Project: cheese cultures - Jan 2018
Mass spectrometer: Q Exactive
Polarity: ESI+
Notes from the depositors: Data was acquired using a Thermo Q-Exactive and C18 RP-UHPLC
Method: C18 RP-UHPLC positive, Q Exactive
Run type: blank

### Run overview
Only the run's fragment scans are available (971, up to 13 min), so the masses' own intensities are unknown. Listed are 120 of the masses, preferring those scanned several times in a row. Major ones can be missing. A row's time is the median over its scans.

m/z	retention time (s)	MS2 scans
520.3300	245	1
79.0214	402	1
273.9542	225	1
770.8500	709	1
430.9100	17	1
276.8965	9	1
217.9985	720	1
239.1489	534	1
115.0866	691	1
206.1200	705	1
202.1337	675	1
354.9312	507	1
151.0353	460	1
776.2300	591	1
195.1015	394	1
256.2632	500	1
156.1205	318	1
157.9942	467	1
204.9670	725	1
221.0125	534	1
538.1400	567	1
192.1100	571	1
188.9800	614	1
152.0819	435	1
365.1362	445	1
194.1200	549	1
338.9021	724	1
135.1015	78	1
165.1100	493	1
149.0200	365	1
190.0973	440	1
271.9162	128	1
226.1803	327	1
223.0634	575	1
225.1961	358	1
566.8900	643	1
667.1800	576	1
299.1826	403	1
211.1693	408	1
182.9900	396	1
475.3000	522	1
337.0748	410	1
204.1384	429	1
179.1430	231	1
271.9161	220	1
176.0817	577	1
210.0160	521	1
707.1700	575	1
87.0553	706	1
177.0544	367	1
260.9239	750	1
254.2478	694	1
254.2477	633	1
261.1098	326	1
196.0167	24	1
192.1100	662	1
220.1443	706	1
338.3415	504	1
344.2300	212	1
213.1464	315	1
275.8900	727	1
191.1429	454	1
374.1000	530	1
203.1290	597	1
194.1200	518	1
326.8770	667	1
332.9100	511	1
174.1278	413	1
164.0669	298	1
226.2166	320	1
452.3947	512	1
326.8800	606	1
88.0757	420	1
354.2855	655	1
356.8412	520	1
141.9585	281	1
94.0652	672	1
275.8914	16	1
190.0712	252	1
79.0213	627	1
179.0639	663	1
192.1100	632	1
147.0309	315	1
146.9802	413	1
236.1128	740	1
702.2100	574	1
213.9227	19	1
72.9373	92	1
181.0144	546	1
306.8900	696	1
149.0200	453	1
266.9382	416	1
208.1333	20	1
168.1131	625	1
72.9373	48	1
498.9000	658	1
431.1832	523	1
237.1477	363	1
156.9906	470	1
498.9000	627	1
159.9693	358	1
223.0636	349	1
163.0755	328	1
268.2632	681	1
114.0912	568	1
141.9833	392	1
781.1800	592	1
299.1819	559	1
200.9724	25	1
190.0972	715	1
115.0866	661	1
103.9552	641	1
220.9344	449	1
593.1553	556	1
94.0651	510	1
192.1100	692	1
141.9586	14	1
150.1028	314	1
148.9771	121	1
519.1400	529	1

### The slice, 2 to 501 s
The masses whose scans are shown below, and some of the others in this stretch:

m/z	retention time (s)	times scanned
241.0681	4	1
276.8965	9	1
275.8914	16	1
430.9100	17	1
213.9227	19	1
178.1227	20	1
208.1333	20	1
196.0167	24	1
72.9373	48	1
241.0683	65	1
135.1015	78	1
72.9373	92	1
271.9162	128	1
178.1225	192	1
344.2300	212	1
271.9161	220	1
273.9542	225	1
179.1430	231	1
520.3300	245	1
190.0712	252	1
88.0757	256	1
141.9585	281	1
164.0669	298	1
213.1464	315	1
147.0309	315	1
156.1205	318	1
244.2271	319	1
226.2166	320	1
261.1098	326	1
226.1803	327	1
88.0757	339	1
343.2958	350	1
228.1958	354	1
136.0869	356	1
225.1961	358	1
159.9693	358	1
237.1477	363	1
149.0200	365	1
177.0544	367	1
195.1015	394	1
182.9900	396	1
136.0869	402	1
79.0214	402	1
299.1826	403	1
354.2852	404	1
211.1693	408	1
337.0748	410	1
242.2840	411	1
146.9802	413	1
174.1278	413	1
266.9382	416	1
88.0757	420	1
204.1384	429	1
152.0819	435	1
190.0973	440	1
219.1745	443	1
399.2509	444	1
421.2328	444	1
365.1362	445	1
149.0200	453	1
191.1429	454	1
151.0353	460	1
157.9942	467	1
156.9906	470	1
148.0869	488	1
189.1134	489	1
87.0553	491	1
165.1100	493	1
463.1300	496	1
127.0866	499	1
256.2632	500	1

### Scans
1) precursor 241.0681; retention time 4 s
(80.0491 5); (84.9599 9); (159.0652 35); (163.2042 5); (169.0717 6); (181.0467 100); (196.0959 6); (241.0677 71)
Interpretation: triacetin, CC(=O)OCC(COC(C)=O)OC(C)=O or a close isomer (C9H14O6, [M+Na]+). Estimated probability 0.95.
Peak formulas, by exact mass:
  159.0652 = C7H11O4+ loss of C2H3NaO2
  181.0467 = C7H10NaO4+ loss of C2H4O2
  241.0677 = precursor
Candidates for C9H14O6 [M+Na]+, with the chance of each:
  triacetin, CC(=O)OCC(COC(C)=O)OC(C)=O 0.44
  something else 0.56

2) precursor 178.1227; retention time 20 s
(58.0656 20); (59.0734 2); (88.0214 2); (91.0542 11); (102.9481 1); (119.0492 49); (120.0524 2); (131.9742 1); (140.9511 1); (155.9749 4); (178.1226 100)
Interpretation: Ion formula C11H16NO+; adduct and structure open. Estimated probability 1.00.
Peak formulas, by exact mass:
  58.0656 = C3H8N+
  91.0542 = C7H7+ loss of C4H9NO
  119.0492 = C8H7O+ loss of C3H9N
  178.1226 = precursor
Candidates for C11H16NO [M]+, with the chance of each:
  (3-formylphenyl)methyl-trimethylazanium, C[N+](C)(C)Cc1cccc(C=O)c1 0.34
  (2-formylphenyl)methyl-trimethylazanium, C[N+](C)(C)Cc1ccccc1C=O 0.27
  trimethyl(phenacyl)azanium, C[N+](C)(C)CC(=O)c1ccccc1 0.16
  (4-formylphenyl)methyl-trimethylazanium, C[N+](C)(C)Cc1ccc(C=O)cc1 0.04
  something else 0.19

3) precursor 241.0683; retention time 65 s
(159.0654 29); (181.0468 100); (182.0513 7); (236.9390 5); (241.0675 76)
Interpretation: triacetin, CC(=O)OCC(COC(C)=O)OC(C)=O or a close isomer (C9H14O6, [M+Na]+). Estimated probability 0.96.
Peak formulas, by exact mass:
  159.0654 = C7H11O4+ loss of C2H3NaO2
  181.0468 = C7H10NaO4+ loss of C2H4O2
  241.0675 = precursor
Candidates for C9H14O6 [M+Na]+, with the chance of each:
  triacetin, CC(=O)OCC(COC(C)=O)OC(C)=O 0.45
  something else 0.55

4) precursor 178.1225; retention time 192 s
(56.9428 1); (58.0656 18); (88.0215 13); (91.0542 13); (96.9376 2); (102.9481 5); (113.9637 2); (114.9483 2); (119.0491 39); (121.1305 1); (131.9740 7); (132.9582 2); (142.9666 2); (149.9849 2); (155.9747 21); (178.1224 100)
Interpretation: Ion formula C11H16NO+; adduct and structure open. Estimated probability 1.00.
Peak formulas, by exact mass:
  58.0656 = C3H8N+
  91.0542 = C7H7+ loss of C4H9NO
  119.0491 = C8H7O+ loss of C3H9N
  178.1224 = precursor
Candidates for C11H16NO [M]+, with the chance of each:
  trimethyl(phenacyl)azanium, C[N+](C)(C)CC(=O)c1ccccc1 0.23
  (3-formylphenyl)methyl-trimethylazanium, C[N+](C)(C)Cc1cccc(C=O)c1 0.18
  (2-formylphenyl)methyl-trimethylazanium, C[N+](C)(C)Cc1ccccc1C=O 0.17
  (4-formylphenyl)methyl-trimethylazanium, C[N+](C)(C)Cc1ccc(C=O)cc1 0.04
  something else 0.38

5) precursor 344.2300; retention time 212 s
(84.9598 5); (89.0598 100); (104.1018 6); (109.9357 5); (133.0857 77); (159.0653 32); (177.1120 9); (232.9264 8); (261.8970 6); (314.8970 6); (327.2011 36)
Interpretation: [M+NH4]+ of C14H30O8: heptaethylene glycol, OCCOCCOCCOCCOCCOCCOCCO. Estimated probability 0.93.
Peak formulas, by exact mass:
  89.0598 = C4H9O2+ from *CCOCCO
  133.0857 = C6H13O3+ from *CCOCCOCCO
  159.0653 = C7H11O4+
  177.1120 = C8H17O4+ from *CCOCCOCCOCCO
  327.2011 = C14H31O8+ loss of NH3
Candidates for C14H30O8 [M+NH4]+, with the chance of each:
  heptaethylene glycol, OCCOCCOCCOCCOCCOCCOCCO 0.93
  something else 0.07

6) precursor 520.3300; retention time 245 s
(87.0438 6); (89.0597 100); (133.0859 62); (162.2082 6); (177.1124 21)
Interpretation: [M+NH4]+ of C22H46O12: undecaethylene glycol, OCCOCCOCCOCCOCCOCCOCCOCCOCCOCCOCCO. Estimated probability 0.96.
Peak formulas, by exact mass:
  87.0438 = C4H7O2+
  89.0597 = C4H9O2+ from *CCOCCO
  133.0859 = C6H13O3+ from *CCOCCOCCO
  177.1124 = C8H17O4+ from *CCOCCOCCOCCO
Candidates for C22H46O12 [M+NH4]+, with the chance of each:
  undecaethylene glycol, OCCOCCOCCOCCOCCOCCOCCOCCOCCOCCOCCO 0.96
  something else 0.04

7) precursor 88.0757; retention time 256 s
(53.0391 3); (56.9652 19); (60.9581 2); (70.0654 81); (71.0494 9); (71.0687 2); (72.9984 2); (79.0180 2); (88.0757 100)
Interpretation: Likely formula C4H9NO ([M+H]+, ion C4H10NO+). Estimated probability 0.95.
Peak formulas, by exact mass:
  70.0654 = C4H8N+ loss of H2O
  71.0494 = C4H7O+ loss of NH3
  88.0757 = precursor
Candidates for C4H9NO [M+H]+, with the chance of each:
  3-iminobutan-2-ol, CC(=N)C(C)O 0.13
  4-iminobutan-2-ol, CC(O)CC=N 0.08
  4-iminobutan-1-ol, N=CCCCO 0.05
  something else 0.74

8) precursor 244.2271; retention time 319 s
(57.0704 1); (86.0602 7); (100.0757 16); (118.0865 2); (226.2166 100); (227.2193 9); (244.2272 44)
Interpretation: Likely formula C14H29NO2 ([M+H]+, ion C14H30NO2+). Estimated probability 0.95.
Peak formulas, by exact mass:
  86.0602 = C4H8NO+
  100.0757 = C5H10NO+
  226.2166 = C14H28NO+ loss of H2O
  244.2272 = precursor

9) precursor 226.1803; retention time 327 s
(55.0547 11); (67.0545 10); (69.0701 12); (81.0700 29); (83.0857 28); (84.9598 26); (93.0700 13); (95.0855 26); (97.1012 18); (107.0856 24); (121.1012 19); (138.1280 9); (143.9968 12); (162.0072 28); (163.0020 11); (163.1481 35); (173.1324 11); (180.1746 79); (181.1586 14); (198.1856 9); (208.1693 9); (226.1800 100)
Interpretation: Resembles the [M+H-H2O]+ spectrum of FA 13:1;O2 (m/z 227.1642); the precursor differs by +HN -O. 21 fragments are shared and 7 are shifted. That gives C13H24NO2+. Treat the relationship as a lead only.
Peak formulas, by exact mass:
  55.0547 = C4H7+
  67.0545 = C5H7+
  69.0701 = C5H9+
  81.0700 = C6H9+
  83.0857 = C6H11+
  93.0700 = C7H9+
  95.0855 = C7H11+
  97.1012 = C7H13+
  107.0856 = C8H11+
  121.1012 = C9H13+
  138.1280 = C9H16N+ loss of C4H8O2
  163.1481 = C12H19+ loss of CH5NO2
  180.1746 = C12H22N+ loss of CH2O2
  181.1586 = C12H21O+ loss of CH3NO
  226.1800 = precursor

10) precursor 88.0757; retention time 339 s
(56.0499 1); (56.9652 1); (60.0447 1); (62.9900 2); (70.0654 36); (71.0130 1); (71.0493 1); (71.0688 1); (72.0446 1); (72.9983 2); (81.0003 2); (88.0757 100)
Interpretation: Likely formula C4H9NO ([M+H]+, ion C4H10NO+). Estimated probability 0.94.
Peak formulas, by exact mass:
  70.0654 = C4H8N+ loss of H2O
  88.0757 = precursor
Candidates for C4H9NO [M+H]+, with the chance of each:
  3-iminobutan-2-ol, CC(=N)C(C)O 0.13
  4-iminobutan-2-ol, CC(O)CC=N 0.08
  4-iminobutan-1-ol, N=CCCCO 0.05
  something else 0.74

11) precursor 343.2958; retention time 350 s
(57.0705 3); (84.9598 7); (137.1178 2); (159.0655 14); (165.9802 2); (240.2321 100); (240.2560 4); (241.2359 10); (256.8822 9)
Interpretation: Ion formula C19H39N2O3+; adduct and structure open. Estimated probability 1.00.
Peak formulas, by exact mass:
  240.2321 = C15H30NO+

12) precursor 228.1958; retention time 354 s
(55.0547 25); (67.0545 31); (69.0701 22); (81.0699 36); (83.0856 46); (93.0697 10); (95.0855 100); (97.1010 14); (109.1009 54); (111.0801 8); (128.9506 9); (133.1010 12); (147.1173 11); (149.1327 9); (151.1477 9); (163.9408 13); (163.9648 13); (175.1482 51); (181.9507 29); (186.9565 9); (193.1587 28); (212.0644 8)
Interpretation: Ion formula C13H26NO2+; adduct and structure open. Estimated probability 1.00.
Peak formulas, by exact mass:
  55.0547 = C4H7+
  67.0545 = C5H7+
  69.0701 = C5H9+
  81.0699 = C6H9+
  83.0856 = C6H11+
  93.0697 = C7H9+
  95.0855 = C7H11+
  97.1010 = C7H13+
  109.1009 = C8H13+
  111.0801 = C7H11O+
  133.1010 = C10H13+
  147.1173 = C11H15+
  149.1327 = C11H17+
  151.1477 = C11H19+ loss of C2H7NO2
  175.1482 = C13H19+ loss of 2 H2O + NH3
  193.1587 = C13H21O+ loss of H2O + NH3

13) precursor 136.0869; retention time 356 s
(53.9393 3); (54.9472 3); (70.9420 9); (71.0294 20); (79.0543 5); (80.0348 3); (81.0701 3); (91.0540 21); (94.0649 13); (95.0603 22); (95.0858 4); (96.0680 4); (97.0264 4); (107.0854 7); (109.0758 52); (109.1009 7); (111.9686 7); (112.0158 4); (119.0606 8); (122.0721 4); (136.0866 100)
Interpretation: Ion formula C7H10N3+; adduct and structure open. Estimated probability 1.00.
Peak formulas, by exact mass:
  79.0543 = C6H7+ loss of CH3N3
  81.0701 = C6H9+ loss of CHN3
  94.0649 = C6H8N+ loss of CH2N2
  95.0603 = C5H7N2+ loss of C2H3N
  109.0758 = C6H9N2+ loss of HCN
  119.0606 = C7H7N2+ loss of NH3
  122.0721 = C6H8N3+ loss of CH2
  136.0866 = precursor

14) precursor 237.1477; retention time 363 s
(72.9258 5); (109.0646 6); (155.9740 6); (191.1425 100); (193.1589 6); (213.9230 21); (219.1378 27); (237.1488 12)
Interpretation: Likely formula C14H20O3 ([M+H]+, ion C14H21O3+). Estimated probability 0.94.
Peak formulas, by exact mass:
  109.0646 = C7H9O+
  191.1425 = C13H19O+ loss of CH2O2
  193.1589 = C13H21O+ loss of CO2
  219.1378 = C14H19O2+ loss of H2O
  237.1488 = precursor

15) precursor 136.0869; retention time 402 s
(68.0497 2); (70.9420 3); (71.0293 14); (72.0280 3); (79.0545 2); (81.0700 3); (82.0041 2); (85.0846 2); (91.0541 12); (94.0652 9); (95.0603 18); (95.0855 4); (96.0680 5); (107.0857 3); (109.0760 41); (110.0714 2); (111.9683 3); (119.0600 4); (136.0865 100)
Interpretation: Ion formula C7H10N3+; adduct and structure open. Estimated probability 1.00.
Peak formulas, by exact mass:
  68.0497 = C4H6N+ loss of C3H4N2
  79.0545 = C6H7+ loss of CH3N3
  81.0700 = C6H9+ loss of CHN3
  94.0652 = C6H8N+ loss of CH2N2
  95.0603 = C5H7N2+ loss of C2H3N
  109.0760 = C6H9N2+ loss of HCN
  110.0714 = C5H8N3+ loss of C2H2
  119.0600 = C7H7N2+ loss of NH3
  136.0865 = precursor

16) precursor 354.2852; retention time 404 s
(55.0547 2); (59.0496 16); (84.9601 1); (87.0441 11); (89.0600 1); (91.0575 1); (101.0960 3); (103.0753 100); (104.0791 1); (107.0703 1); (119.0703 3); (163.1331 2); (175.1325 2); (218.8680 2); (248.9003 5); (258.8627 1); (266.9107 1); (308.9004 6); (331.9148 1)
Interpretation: Likely formula C17H36O6 ([M+NH4]+, ion C17H40NO6+). Estimated probability 0.93.
Peak formulas, by exact mass:
  59.0496 = C3H7O+
  87.0441 = C4H7O2+
  103.0753 = C5H11O2+
Candidates for C17H36O6 [M+NH4]+, with the chance of each:
  CCCCOCCOCCOCOCCOCCOCCCC 0.42
  something else 0.58

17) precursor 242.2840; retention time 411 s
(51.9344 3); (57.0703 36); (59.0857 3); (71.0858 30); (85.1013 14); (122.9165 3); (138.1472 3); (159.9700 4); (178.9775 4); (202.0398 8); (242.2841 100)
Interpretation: Ion formula C16H36N+; adduct and structure open. Estimated probability 1.00.
Peak formulas, by exact mass:
  57.0703 = C4H9+
  59.0857 = C4H11+
  71.0858 = C5H11+
  85.1013 = C6H13+
  242.2841 = precursor

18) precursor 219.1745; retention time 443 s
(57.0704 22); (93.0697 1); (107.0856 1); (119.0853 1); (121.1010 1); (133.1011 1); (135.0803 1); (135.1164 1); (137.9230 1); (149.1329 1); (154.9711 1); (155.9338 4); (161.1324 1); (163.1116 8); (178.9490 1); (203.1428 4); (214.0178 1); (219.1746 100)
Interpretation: Ion formula C15H23O+; adduct and structure open. Estimated probability 1.00.
Peak formulas, by exact mass:
  57.0704 = C4H9+
  119.0853 = C9H11+
  121.1010 = C9H13+ loss of C6H10O
  133.1011 = C10H13+ loss of C5H10O
  135.0803 = C9H11O+ loss of C6H12
  135.1164 = C10H15+ loss of C5H8O
  161.1324 = C12H17+ loss of C3H6O
  163.1116 = C11H15O+ loss of C4H8
  203.1428 = C14H19O+ loss of CH4
  219.1746 = precursor

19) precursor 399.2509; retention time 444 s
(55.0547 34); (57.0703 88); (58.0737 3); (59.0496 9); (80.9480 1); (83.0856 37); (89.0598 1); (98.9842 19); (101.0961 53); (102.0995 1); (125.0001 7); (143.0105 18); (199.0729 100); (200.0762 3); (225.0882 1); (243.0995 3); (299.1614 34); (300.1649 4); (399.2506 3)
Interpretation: [M+H]+ of C18H39O7P: Tri(butoxyethyl)phosphate, CCCCOCCOP(=O)(OCCOCCCC)OCCOCCCC. Estimated probability 0.97.
Peak formulas, by exact mass:
  55.0547 = C4H7+
  57.0703 = C4H9+ from *CCCC
  59.0496 = C3H7O+
  83.0856 = C6H11+
  98.9842 = H4O4P+
  101.0961 = C6H13O+ from *CCOCCCC
  125.0001 = C2H6O4P+
  143.0105 = C2H8O5P+
  199.0729 = C6H16O5P+
  299.1614 = C12H28O6P+ from *OP(=O)(OCCOCCCC)OCCOCCCC
  399.2506 = precursor
Candidates for C18H39O7P [M+H]+, with the chance of each:
  Tri(butoxyethyl)phosphate, CCCCOCCOP(=O)(OCCOCCCC)OCCOCCCC 0.97
  something else 0.03

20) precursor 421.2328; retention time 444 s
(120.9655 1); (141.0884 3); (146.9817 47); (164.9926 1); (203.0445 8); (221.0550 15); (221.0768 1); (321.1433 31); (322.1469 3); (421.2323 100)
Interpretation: Appears at about the same time as scan 19, and together they fit one molecule, C18H39O7P, as [M+H]+ there and [M+Na]+ here. So this ion is probably C18H39NaO7P+.
Peak formulas, by exact mass:
  141.0884 = C6H14NaO2+
  146.9817 = C2H5NaO4P+
  203.0445 = C6H13NaO4P+
  221.0550 = C6H15NaO5P+
  321.1433 = C12H27NaO6P+
  421.2323 = precursor
Candidates for C18H39O7P [M+Na]+, with the chance of each:
  Tri(butoxyethyl)phosphate, CCCCOCCOP(=O)(OCCOCCCC)OCCOCCCC 0.17
  something else 0.83

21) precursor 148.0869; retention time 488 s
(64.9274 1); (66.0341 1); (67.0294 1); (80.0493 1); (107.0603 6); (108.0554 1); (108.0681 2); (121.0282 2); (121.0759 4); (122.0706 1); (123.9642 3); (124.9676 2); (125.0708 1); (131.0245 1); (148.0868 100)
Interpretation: Ion formula C8H10N3+; adduct and structure open. Estimated probability 1.00.
Peak formulas, by exact mass:
  66.0341 = C4H4N+ loss of C4H6N2
  67.0294 = C3H3N2+ loss of C5H7N
  80.0493 = C5H6N+ loss of C3H4N2
  107.0603 = C6H7N2+ loss of C2H3N
  108.0554 = C5H6N3+ loss of C3H4
  108.0681 = C6H8N2+•
  121.0759 = C7H9N2+ loss of HCN
  122.0706 = C6H8N3+ loss of C2H2
  148.0868 = precursor

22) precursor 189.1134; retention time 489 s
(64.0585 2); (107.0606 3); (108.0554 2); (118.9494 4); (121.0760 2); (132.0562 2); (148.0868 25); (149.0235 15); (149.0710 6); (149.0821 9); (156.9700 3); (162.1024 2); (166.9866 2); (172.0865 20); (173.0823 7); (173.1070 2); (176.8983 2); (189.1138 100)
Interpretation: Ion formula C10H13N4+; adduct and structure open. Estimated probability 0.99.
Peak formulas, by exact mass:
  107.0606 = C6H7N2+ loss of C4H6N2
  108.0554 = C5H6N3+ loss of C5H7N
  121.0760 = C7H9N2+ loss of C3H4N2
  132.0562 = C7H6N3+ loss of C3H7N
  148.0868 = C8H10N3+ loss of C2H3N
  149.0821 = C7H9N4+ loss of C3H4
  162.1024 = C9H12N3+ loss of HCN
  172.0865 = C10H10N3+ loss of NH3
  173.0823 = C9H9N4+ loss of CH4
  189.1138 = precursor

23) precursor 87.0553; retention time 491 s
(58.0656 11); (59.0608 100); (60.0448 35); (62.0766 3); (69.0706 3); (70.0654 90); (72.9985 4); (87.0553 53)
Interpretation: Likely formula C3H6N2O ([M+H]+, ion C3H7N2O+). Estimated probability 0.95.
Peak formulas, by exact mass:
  59.0608 = C2H7N2+ loss of CO
  60.0448 = C2H6NO+ loss of HCN
  87.0553 = precursor
Candidates for C3H6N2O [M+H]+, with the chance of each:
  N-methanimidoyl-N-methylformamide, CN(C=N)C=O 0.31
  3-aminoazetidin-2-one, NC1CNC1=O 0.07
  N-(methyliminomethyl)formamide, CN=CNC=O 0.05
  something else 0.57

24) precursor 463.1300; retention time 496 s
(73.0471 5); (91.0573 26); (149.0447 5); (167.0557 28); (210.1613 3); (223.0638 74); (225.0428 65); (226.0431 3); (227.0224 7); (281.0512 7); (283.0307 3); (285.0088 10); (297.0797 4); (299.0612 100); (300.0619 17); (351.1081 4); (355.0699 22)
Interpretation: Reads as siloxane background ion. Estimated probability 0.99.

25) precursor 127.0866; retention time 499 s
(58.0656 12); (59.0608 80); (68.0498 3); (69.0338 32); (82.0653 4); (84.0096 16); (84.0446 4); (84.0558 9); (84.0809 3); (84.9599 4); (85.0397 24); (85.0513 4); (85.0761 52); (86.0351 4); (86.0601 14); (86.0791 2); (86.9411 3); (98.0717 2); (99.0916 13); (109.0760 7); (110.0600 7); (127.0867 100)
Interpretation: Ion formula C6H11N2O+; adduct and structure open. Estimated probability 1.00.
Peak formulas, by exact mass:
  58.0656 = C3H8N+ loss of C3H3NO
  59.0608 = C2H7N2+ loss of C4H4O
  68.0498 = C4H6N+ loss of C2H5NO
  69.0338 = C4H5O+ loss of C2H6N2
  82.0653 = C5H8N+ loss of CH3NO
  84.0446 = C4H6NO+ loss of C2H5N
  85.0397 = C3H5N2O+ loss of C3H6
  85.0761 = C4H9N2+ loss of C2H2O
  86.0601 = C4H8NO+ loss of C2H3N
  99.0916 = C5H11N2+ loss of CO
  109.0760 = C6H9N2+ loss of H2O
  110.0600 = C6H8NO+ loss of NH3
  127.0867 = precursor

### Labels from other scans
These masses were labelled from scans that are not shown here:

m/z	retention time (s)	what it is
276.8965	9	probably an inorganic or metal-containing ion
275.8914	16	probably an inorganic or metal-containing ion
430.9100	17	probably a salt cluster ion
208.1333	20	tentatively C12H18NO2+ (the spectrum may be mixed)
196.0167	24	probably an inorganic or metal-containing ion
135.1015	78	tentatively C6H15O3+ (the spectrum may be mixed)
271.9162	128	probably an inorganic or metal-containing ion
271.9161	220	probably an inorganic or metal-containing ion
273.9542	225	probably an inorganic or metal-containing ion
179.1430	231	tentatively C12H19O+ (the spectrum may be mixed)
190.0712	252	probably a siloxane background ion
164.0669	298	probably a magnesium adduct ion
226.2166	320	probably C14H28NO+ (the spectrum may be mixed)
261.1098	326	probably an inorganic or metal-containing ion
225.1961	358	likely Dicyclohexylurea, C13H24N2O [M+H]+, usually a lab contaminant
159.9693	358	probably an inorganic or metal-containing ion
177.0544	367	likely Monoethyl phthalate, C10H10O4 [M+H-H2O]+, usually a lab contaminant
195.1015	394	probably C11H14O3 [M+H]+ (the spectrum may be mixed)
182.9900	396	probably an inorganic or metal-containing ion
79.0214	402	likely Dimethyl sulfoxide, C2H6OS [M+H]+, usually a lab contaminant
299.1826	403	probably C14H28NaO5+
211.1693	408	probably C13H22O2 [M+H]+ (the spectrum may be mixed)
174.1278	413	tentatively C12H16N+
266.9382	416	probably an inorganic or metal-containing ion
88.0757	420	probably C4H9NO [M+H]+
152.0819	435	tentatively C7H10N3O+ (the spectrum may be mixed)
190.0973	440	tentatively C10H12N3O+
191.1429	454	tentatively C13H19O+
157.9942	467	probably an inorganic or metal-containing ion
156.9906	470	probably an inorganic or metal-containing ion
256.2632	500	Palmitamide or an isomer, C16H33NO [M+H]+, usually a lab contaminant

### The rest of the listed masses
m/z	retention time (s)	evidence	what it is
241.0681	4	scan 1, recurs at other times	triacetin or an isomer, C9H14O6 [M+Na]+ (perhaps background, or a peak's tail)
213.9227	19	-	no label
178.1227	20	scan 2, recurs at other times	C11H16NO+ (perhaps background, or a peak's tail)
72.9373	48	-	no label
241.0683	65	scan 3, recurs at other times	triacetin or an isomer, C9H14O6 [M+Na]+ (perhaps background, or a peak's tail)
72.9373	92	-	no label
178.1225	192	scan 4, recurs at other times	C11H16NO+ (perhaps background, or a peak's tail)
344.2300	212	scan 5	heptaethylene glycol, C14H30O8 [M+NH4]+, usually a lab contaminant
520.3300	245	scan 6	undecaethylene glycol, C22H46O12 [M+NH4]+, usually a lab contaminant
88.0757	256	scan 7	probably C4H9NO [M+H]+
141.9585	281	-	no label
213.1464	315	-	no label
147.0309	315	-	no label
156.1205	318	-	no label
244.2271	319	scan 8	probably C14H29NO2 [M+H]+
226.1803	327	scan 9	C13H24NO2+
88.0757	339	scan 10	probably C4H9NO [M+H]+
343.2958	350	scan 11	C19H39N2O3+
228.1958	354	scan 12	C13H26NO2+
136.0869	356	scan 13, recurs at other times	C7H10N3+ (perhaps background, or a peak's tail)
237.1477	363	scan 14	probably C14H20O3 [M+H]+
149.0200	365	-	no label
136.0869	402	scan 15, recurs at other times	C7H10N3+ (perhaps background, or a peak's tail)
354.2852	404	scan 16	probably C17H36O6 [M+NH4]+
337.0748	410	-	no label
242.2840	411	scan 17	C16H36N+
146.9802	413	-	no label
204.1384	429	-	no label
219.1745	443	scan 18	C15H23O+
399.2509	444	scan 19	Tri(butoxyethyl)phosphate, C18H39O7P [M+H]+, usually a lab contaminant
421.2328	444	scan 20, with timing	probably [M+Na]+ of the molecule that gives 399.2509 (Tri(butoxyethyl)phosphate), usually a lab contaminant
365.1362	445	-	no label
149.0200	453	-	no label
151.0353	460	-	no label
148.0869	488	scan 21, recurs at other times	C8H10N3+ (perhaps background, or a peak's tail)
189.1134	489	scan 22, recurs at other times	C10H13N4+ (perhaps background, or a peak's tail)
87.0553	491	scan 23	probably C3H6N2O [M+H]+
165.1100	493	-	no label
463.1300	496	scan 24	probably a siloxane background ion
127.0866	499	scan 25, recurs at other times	C6H11N2O+ (perhaps background, or a peak's tail)

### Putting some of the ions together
- At 444 s, 2 masses probably come from one molecule, Tri(butoxyethyl)phosphate (C18H39O7P), usually a lab contaminant: 399.2509 [M+H]+ and 421.2328 [M+Na]+.